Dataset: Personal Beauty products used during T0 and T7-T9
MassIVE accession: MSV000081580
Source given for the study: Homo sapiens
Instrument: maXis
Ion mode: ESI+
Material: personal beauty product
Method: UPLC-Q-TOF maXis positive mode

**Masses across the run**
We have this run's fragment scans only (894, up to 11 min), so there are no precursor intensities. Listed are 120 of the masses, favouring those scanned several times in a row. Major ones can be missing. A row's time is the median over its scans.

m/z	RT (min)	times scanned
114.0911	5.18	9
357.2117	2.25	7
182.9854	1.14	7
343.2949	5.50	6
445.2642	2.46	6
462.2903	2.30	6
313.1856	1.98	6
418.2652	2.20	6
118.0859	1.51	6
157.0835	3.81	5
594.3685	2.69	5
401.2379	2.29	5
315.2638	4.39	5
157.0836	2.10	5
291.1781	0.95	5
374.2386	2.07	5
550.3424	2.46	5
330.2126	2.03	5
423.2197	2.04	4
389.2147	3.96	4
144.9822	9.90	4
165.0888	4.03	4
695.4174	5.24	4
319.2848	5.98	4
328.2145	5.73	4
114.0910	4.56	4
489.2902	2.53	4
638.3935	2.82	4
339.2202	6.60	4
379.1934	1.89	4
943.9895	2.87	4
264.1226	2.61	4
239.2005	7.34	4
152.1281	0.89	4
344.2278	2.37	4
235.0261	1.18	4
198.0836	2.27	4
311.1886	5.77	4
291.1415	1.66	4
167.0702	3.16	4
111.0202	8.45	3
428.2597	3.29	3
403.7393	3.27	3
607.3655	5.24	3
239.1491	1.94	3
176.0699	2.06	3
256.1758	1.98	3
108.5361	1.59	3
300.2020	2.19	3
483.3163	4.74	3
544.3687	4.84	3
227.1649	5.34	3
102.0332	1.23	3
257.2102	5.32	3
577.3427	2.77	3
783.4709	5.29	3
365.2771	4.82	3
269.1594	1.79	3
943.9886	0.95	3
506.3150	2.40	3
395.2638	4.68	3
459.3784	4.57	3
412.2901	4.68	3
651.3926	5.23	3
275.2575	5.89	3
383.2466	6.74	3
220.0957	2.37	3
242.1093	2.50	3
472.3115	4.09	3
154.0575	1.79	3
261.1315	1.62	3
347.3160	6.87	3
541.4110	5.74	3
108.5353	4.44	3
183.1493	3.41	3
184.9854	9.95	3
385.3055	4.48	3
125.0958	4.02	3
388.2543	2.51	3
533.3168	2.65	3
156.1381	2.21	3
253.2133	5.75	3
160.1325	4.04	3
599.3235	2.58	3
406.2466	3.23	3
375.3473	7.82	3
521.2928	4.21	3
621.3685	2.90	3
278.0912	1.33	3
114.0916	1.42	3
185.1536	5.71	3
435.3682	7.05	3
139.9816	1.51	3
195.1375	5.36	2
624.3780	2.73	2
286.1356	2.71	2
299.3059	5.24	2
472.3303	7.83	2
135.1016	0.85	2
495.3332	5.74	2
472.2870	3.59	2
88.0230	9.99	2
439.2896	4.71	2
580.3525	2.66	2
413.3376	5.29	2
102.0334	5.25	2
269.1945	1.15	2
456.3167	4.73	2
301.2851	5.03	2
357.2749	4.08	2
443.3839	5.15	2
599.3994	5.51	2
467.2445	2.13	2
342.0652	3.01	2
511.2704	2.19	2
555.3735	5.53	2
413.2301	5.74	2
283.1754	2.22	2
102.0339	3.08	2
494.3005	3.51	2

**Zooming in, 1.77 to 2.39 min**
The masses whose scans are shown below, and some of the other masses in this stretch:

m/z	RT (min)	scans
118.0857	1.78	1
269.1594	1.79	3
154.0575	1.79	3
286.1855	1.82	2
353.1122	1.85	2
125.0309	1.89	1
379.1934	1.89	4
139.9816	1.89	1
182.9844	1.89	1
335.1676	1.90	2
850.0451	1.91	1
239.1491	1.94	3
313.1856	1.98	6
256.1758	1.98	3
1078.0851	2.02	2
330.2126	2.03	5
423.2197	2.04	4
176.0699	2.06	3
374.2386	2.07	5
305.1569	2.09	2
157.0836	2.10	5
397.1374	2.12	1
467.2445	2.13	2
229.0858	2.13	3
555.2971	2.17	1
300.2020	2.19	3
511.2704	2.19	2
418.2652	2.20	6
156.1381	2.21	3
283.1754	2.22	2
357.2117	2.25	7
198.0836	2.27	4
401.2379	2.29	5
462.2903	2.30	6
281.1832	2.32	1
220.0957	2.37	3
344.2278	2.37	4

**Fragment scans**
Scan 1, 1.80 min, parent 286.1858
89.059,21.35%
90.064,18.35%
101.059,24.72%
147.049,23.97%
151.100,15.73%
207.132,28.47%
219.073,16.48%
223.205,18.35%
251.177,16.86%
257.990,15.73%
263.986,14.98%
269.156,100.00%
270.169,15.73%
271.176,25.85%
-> Tentative formulas, best first: C15H28NO2S+ 0.12.

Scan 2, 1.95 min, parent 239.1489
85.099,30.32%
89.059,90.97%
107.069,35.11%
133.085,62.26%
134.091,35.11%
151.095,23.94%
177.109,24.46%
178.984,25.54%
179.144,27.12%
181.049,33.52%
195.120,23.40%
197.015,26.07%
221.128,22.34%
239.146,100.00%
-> By mass alone: 107.069 C4H11O3+, 89.059 C4H9O2+. Tentative formulas, best first: C10H23O6+ 0.10.

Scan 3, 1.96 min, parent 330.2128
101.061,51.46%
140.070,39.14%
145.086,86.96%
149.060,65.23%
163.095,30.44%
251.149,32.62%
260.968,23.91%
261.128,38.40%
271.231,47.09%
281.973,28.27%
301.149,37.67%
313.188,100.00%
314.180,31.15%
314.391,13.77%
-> Neutral losses: NH3 to 313.188. By mass alone: 101.061 C5H9O2+.

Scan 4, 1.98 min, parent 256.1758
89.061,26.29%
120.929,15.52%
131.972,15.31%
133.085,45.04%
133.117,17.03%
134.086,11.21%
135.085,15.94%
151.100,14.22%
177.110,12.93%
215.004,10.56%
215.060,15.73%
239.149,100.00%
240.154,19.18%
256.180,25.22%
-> Likely pentaethylene glycol, OCCOCCOCCOCCOCCO (C10H22O6, [M+NH4]+). This scan alone may not settle the call. (p = 0.82).
Fragment ions:
  89.061 C4H9O2+ (*CCOCCO)
  133.085 C6H13O3+ (*CCOCCOCCO)
  177.110 C8H17O4+ (*CCOCCOCCOCCO)
  239.149 C10H23O6+ loss of NH3
Ranked candidates for C10H22O6 [M+NH4]+:
  pentaethylene glycol, OCCOCCOCCOCCOCCO 82%
  none of these 18%

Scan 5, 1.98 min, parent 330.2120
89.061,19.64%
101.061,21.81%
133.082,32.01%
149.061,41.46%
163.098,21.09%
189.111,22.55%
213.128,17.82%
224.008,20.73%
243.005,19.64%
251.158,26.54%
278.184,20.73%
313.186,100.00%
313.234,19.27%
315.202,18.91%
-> Neutral losses: NH3 to 313.186. By mass alone: 101.061 C5H9O2+, 89.061 C4H9O2+.

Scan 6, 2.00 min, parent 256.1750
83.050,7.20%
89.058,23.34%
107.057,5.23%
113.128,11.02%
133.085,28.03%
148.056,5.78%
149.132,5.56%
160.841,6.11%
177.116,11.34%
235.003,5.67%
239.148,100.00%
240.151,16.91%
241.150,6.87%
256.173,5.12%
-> Likely pentaethylene glycol, OCCOCCOCCOCCOCCO (C10H22O6, [M+NH4]+). This scan alone may not settle the call. (p = 0.82).
Fragment ions:
  83.050 C5H7O+
  89.058 C4H9O2+ (*CCOCCO)
  133.085 C6H13O3+ (*CCOCCOCCO)
  239.148 C10H23O6+ loss of NH3
  256.173 C10H26NO6+ precursor
Ranked candidates for C10H22O6 [M+NH4]+:
  pentaethylene glycol, OCCOCCOCCOCCOCCO 82%
  none of these 18%

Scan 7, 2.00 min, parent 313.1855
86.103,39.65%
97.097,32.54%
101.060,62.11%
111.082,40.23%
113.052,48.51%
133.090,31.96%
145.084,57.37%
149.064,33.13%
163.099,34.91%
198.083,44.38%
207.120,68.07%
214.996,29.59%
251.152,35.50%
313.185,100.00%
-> Tentative composition C13H29O8+. Some main peaks are unassigned, so the spectrum may be mixed.

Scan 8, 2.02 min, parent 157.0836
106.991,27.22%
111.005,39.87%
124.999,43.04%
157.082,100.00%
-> Tentative composition C6H14NaO3+. This ion alone may not settle the call.

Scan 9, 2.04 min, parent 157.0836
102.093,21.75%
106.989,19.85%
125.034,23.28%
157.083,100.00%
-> Tentative composition C6H14NaO3+. This ion alone may not settle the call.

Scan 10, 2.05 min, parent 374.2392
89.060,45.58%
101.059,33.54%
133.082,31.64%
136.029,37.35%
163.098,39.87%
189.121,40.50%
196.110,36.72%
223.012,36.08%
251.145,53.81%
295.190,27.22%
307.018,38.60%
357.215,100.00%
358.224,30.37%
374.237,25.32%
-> By mass alone: 89.060 C4H9O2+.

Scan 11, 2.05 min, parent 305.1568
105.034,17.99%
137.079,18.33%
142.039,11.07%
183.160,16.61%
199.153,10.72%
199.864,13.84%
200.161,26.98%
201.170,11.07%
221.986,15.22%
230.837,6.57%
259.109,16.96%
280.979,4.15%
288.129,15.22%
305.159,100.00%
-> Ion formula C12H26NaO7+; adduct and structure open. This ion alone may not settle the call.

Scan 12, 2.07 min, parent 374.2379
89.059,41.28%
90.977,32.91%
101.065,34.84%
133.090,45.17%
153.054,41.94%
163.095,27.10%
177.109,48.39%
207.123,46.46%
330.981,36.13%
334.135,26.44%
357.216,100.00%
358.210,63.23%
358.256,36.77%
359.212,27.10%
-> Tentative composition C15H36NO9+. This spectrum alone may not be enough to confirm it.

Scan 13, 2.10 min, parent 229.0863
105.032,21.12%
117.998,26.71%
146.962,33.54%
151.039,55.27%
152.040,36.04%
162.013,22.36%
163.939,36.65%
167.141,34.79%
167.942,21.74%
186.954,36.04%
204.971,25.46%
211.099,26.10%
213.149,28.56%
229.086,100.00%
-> Ion C14H13O3+, likely [M+H]+ of C14H12O3; structure open. Some main peaks are unassigned, so the spectrum may be mixed.

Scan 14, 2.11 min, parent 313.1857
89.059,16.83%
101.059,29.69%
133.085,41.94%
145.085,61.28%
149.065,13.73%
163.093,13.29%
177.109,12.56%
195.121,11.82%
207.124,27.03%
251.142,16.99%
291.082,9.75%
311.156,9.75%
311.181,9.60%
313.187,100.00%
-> By mass alone: 89.059 C4H9O2+. Tentative formulas, best first: C13H29O8+ 0.20.

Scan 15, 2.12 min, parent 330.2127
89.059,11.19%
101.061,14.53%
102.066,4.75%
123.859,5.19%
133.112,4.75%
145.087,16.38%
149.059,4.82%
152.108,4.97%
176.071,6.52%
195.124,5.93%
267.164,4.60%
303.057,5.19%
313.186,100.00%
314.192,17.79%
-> Neutral losses: NH3 to 313.186. By mass alone: 89.059 C4H9O2+.

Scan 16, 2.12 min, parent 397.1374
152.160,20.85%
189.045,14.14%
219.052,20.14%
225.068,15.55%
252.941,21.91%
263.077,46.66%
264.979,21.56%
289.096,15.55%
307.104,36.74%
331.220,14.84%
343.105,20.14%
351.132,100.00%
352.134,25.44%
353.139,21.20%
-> Neutral losses: CH2O2 to 351.132, 3 H2O to 343.105.

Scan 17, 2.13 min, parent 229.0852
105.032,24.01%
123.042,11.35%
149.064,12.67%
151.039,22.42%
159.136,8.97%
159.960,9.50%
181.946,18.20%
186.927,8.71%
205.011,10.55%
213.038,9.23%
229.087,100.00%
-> Tentative composition C14H13O3+.

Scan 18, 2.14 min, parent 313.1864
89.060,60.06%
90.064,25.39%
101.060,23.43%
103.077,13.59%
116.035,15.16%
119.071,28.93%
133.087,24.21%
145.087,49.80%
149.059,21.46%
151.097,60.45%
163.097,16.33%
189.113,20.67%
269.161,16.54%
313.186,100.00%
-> By mass alone: 89.060 C4H9O2+. Tentative formulas, best first: C14H25N4O4+ 0.14.

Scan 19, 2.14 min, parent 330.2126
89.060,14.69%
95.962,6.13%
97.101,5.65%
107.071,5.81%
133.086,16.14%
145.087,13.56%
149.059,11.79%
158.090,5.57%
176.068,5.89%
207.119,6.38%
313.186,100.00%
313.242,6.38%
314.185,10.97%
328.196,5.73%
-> Neutral losses: NH3 to 313.186. By mass alone: 97.101 C7H13+, 89.060 C4H9O2+.

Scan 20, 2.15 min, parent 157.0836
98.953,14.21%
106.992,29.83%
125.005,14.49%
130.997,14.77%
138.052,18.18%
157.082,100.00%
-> Tentative composition C6H14NaO3+. This ion alone may not settle the call.

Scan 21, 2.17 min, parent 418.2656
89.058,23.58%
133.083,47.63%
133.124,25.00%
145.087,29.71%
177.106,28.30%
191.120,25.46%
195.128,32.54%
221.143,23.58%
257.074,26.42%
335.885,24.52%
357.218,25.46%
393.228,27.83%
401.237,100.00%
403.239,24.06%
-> Neutral losses: NH3 to 401.237. By mass alone: 133.124 C7H17O2+.

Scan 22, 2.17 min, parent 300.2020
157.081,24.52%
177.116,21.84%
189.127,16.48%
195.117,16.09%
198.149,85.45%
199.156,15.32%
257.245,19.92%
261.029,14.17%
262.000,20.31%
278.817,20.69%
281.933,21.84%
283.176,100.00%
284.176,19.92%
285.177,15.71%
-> Ion formula C12H30NO7+; adduct and structure open. This scan alone may not settle the call.

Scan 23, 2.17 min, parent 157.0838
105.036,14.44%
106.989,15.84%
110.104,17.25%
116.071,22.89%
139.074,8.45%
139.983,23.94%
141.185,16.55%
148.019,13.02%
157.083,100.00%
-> Tentative composition C6H14NaO3+. This ion alone may not settle the call.

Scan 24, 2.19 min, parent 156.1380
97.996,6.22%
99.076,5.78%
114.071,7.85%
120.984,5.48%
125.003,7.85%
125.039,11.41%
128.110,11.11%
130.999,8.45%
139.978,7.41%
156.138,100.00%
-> Tentative composition C9H18NO+. This scan alone may not settle the call.

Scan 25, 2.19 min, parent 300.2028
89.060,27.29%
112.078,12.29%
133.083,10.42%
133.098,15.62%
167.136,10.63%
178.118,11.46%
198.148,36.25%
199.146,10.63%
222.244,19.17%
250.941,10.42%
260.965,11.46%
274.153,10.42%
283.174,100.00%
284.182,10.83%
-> Tentative composition C12H30NO7+. This ion alone may not settle the call. (p = 0.83).
Fragment ions:
  89.060 C4H9O2+
  198.148 C11H20NO2+
  283.174 C12H27O7+ loss of NH3

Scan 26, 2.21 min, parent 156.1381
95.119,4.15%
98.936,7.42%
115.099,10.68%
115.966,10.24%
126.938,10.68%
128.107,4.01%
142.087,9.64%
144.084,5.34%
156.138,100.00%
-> Ion C9H18NO+, likely [M+H]+ of C9H17NO; structure open.

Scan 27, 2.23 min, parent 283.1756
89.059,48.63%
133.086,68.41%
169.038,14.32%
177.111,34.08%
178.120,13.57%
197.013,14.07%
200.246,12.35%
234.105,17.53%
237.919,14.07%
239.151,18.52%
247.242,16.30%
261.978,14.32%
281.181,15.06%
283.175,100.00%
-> [M+H]+ of C12H26O7; probably Hexaethylene glycol, OCCOCCOCCOCCOCCOCCO or a near isomer.

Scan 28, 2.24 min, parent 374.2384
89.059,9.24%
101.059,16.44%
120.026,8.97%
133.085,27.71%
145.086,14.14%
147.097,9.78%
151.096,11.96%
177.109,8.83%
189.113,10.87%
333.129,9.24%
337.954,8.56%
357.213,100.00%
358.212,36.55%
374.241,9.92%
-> Tentative composition C15H36NO9+. This ion alone may not settle the call. (p = 0.83).
Fragment ions:
  89.059 C4H9O2+
  101.059 C5H9O2+
  133.085 C6H13O3+
  145.086 C7H13O3+
  151.096 C6H15O4+
  189.113 C9H17O4+
  357.213 C15H33O9+ loss of NH3
  374.241 C15H36NO9+ precursor

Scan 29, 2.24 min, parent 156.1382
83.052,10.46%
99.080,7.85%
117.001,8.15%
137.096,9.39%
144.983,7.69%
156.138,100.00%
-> Tentative composition C9H18NO+.

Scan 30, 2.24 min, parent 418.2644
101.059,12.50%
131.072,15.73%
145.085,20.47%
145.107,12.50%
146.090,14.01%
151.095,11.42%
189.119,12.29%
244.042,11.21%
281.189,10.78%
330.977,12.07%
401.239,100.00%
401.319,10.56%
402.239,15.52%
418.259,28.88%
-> Neutral losses: NH3 to 401.239. By mass alone: 145.107 C5H13N4O+.

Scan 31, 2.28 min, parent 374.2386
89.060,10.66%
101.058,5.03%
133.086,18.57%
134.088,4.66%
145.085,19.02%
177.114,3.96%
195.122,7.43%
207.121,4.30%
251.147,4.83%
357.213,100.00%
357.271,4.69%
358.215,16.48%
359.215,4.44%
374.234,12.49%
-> Ion C15H36NO9+, likely [M+NH4]+ of C15H32O9; structure open. (p = 0.95).
Fragment ions:
  89.060 C4H9O2+
  101.058 C5H9O2+
  133.086 C6H13O3+
  145.085 C7H13O3+
  195.122 C8H19O5+ loss of C7H17NO4
  357.213 C15H33O9+ loss of NH3
  374.234 C15H36NO9+ precursor
Ranked candidates for C15H32O9 [M+NH4]+:
  OCCOCCOCCOCCOCC(O)COCCOCCO (in silico) 6%
  1,3-bis[2-[2-(2-hydroxyethoxy)ethoxy]ethoxy]propan-2-ol, OCCOCCOCCOCC(O)COCCOCCOCCO 5%
  OCCOCCOCCOCCOCCOCC(O)COCCO (in silico) 3%
  none of these 86%

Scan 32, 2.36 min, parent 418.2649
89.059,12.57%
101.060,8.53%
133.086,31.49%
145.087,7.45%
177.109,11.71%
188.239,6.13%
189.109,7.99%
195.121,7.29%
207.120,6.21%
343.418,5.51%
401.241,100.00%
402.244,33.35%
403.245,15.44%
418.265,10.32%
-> Tentative composition C17H40NO10+. This ion alone may not settle the call. (p = 0.90).
Fragment ions:
  89.059 C4H9O2+
  101.060 C5H9O2+
  133.086 C6H13O3+
  145.087 C7H13O3+
  195.121 C8H19O5+
  401.241 C17H37O10+ loss of NH3
  418.265 C17H40NO10+ precursor

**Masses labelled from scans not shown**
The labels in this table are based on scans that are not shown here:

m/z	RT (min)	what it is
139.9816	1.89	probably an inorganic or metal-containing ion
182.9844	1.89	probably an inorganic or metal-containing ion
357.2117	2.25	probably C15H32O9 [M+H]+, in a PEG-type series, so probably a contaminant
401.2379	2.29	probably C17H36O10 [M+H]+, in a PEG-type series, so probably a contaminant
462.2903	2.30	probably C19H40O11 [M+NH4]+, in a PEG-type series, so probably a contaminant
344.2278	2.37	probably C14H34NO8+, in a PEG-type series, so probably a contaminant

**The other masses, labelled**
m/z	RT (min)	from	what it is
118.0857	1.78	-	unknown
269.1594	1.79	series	probably a PEG-type polymer or detergent, in a series 44.026 Da apart in neutral mass
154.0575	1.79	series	probably a PEG-type polymer or detergent, in a series 44.026 Da apart in neutral mass
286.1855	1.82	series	probably a PEG-type polymer or detergent, in a series 44.026 Da apart in neutral mass
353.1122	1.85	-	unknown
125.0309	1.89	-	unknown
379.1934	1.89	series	probably a PEG-type polymer or detergent, in a series 44.026 Da apart in neutral mass
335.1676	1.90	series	probably a PEG-type polymer or detergent, in a series 44.026 Da apart in neutral mass
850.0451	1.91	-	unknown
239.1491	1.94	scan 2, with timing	probably [M+H]+ of the molecule that gives 256.1758 (likely pentaethylene glycol), usually a lab contaminant
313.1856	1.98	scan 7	tentatively C13H29O8+ (the spectrum may be mixed), in a PEG-type series, so probably a contaminant
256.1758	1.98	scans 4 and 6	likely pentaethylene glycol, C10H22O6 [M+NH4]+, usually a lab contaminant
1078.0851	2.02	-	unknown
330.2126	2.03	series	probably a PEG-type polymer or detergent, in a series 44.026 Da apart in neutral mass
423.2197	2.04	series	probably a PEG-type polymer or detergent, in a series 44.026 Da apart in neutral mass
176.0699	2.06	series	probably a PEG-type polymer or detergent, in a series 44.026 Da apart in neutral mass
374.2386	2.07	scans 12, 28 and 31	probably C15H32O9 [M+NH4]+, in a PEG-type series, so probably a contaminant
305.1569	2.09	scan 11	probably C12H26NaO7+
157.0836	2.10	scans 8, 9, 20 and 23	tentatively C6H14NaO3+
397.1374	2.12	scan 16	unknown
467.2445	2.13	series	probably a PEG-type polymer or detergent, in a series 44.026 Da apart in neutral mass
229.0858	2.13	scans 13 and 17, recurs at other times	probably C14H12O3 [M+H]+ (the spectrum may be mixed) (perhaps background, or a peak's tail)
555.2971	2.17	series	probably a PEG-type polymer or detergent, in a series 44.026 Da apart in neutral mass
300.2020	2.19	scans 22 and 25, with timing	probably [M+NH4]+ of the molecule that gives 283.1754 (likely Hexaethylene glycol or an isomer), usually a lab contaminant
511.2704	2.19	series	probably a PEG-type polymer or detergent, in a series 44.026 Da apart in neutral mass
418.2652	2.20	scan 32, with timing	probably [M+NH4]+ of the molecule that gives 401.2379 (C17H36O10), in a PEG-type series, so probably a contaminant
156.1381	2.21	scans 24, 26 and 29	probably C9H17NO [M+H]+
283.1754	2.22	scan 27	likely Hexaethylene glycol or an isomer, C12H26O7 [M+H]+, usually a lab contaminant
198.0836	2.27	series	probably a PEG-type polymer or detergent, in a series 44.026 Da apart in neutral mass
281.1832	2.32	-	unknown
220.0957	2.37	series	probably a PEG-type polymer or detergent, in a series 44.026 Da apart in neutral mass

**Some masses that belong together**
- At 1.98 min, 2 masses probably come from one molecule, likely pentaethylene glycol (C10H22O6), usually a lab contaminant: 256.1758 [M+NH4]+ and 239.1491 [M+H]+.
- At 2.22 min, 2 masses probably come from one molecule, likely Hexaethylene glycol or an isomer (C12H26O7), usually a lab contaminant: 283.1754 [M+H]+ and 300.2020 [M+NH4]+.
- At 2.29 min, 2 masses probably come from one molecule, C17H36O10, in a PEG-type series, so probably a contaminant: 401.2379 [M+H]+ and 418.2652 [M+NH4]+.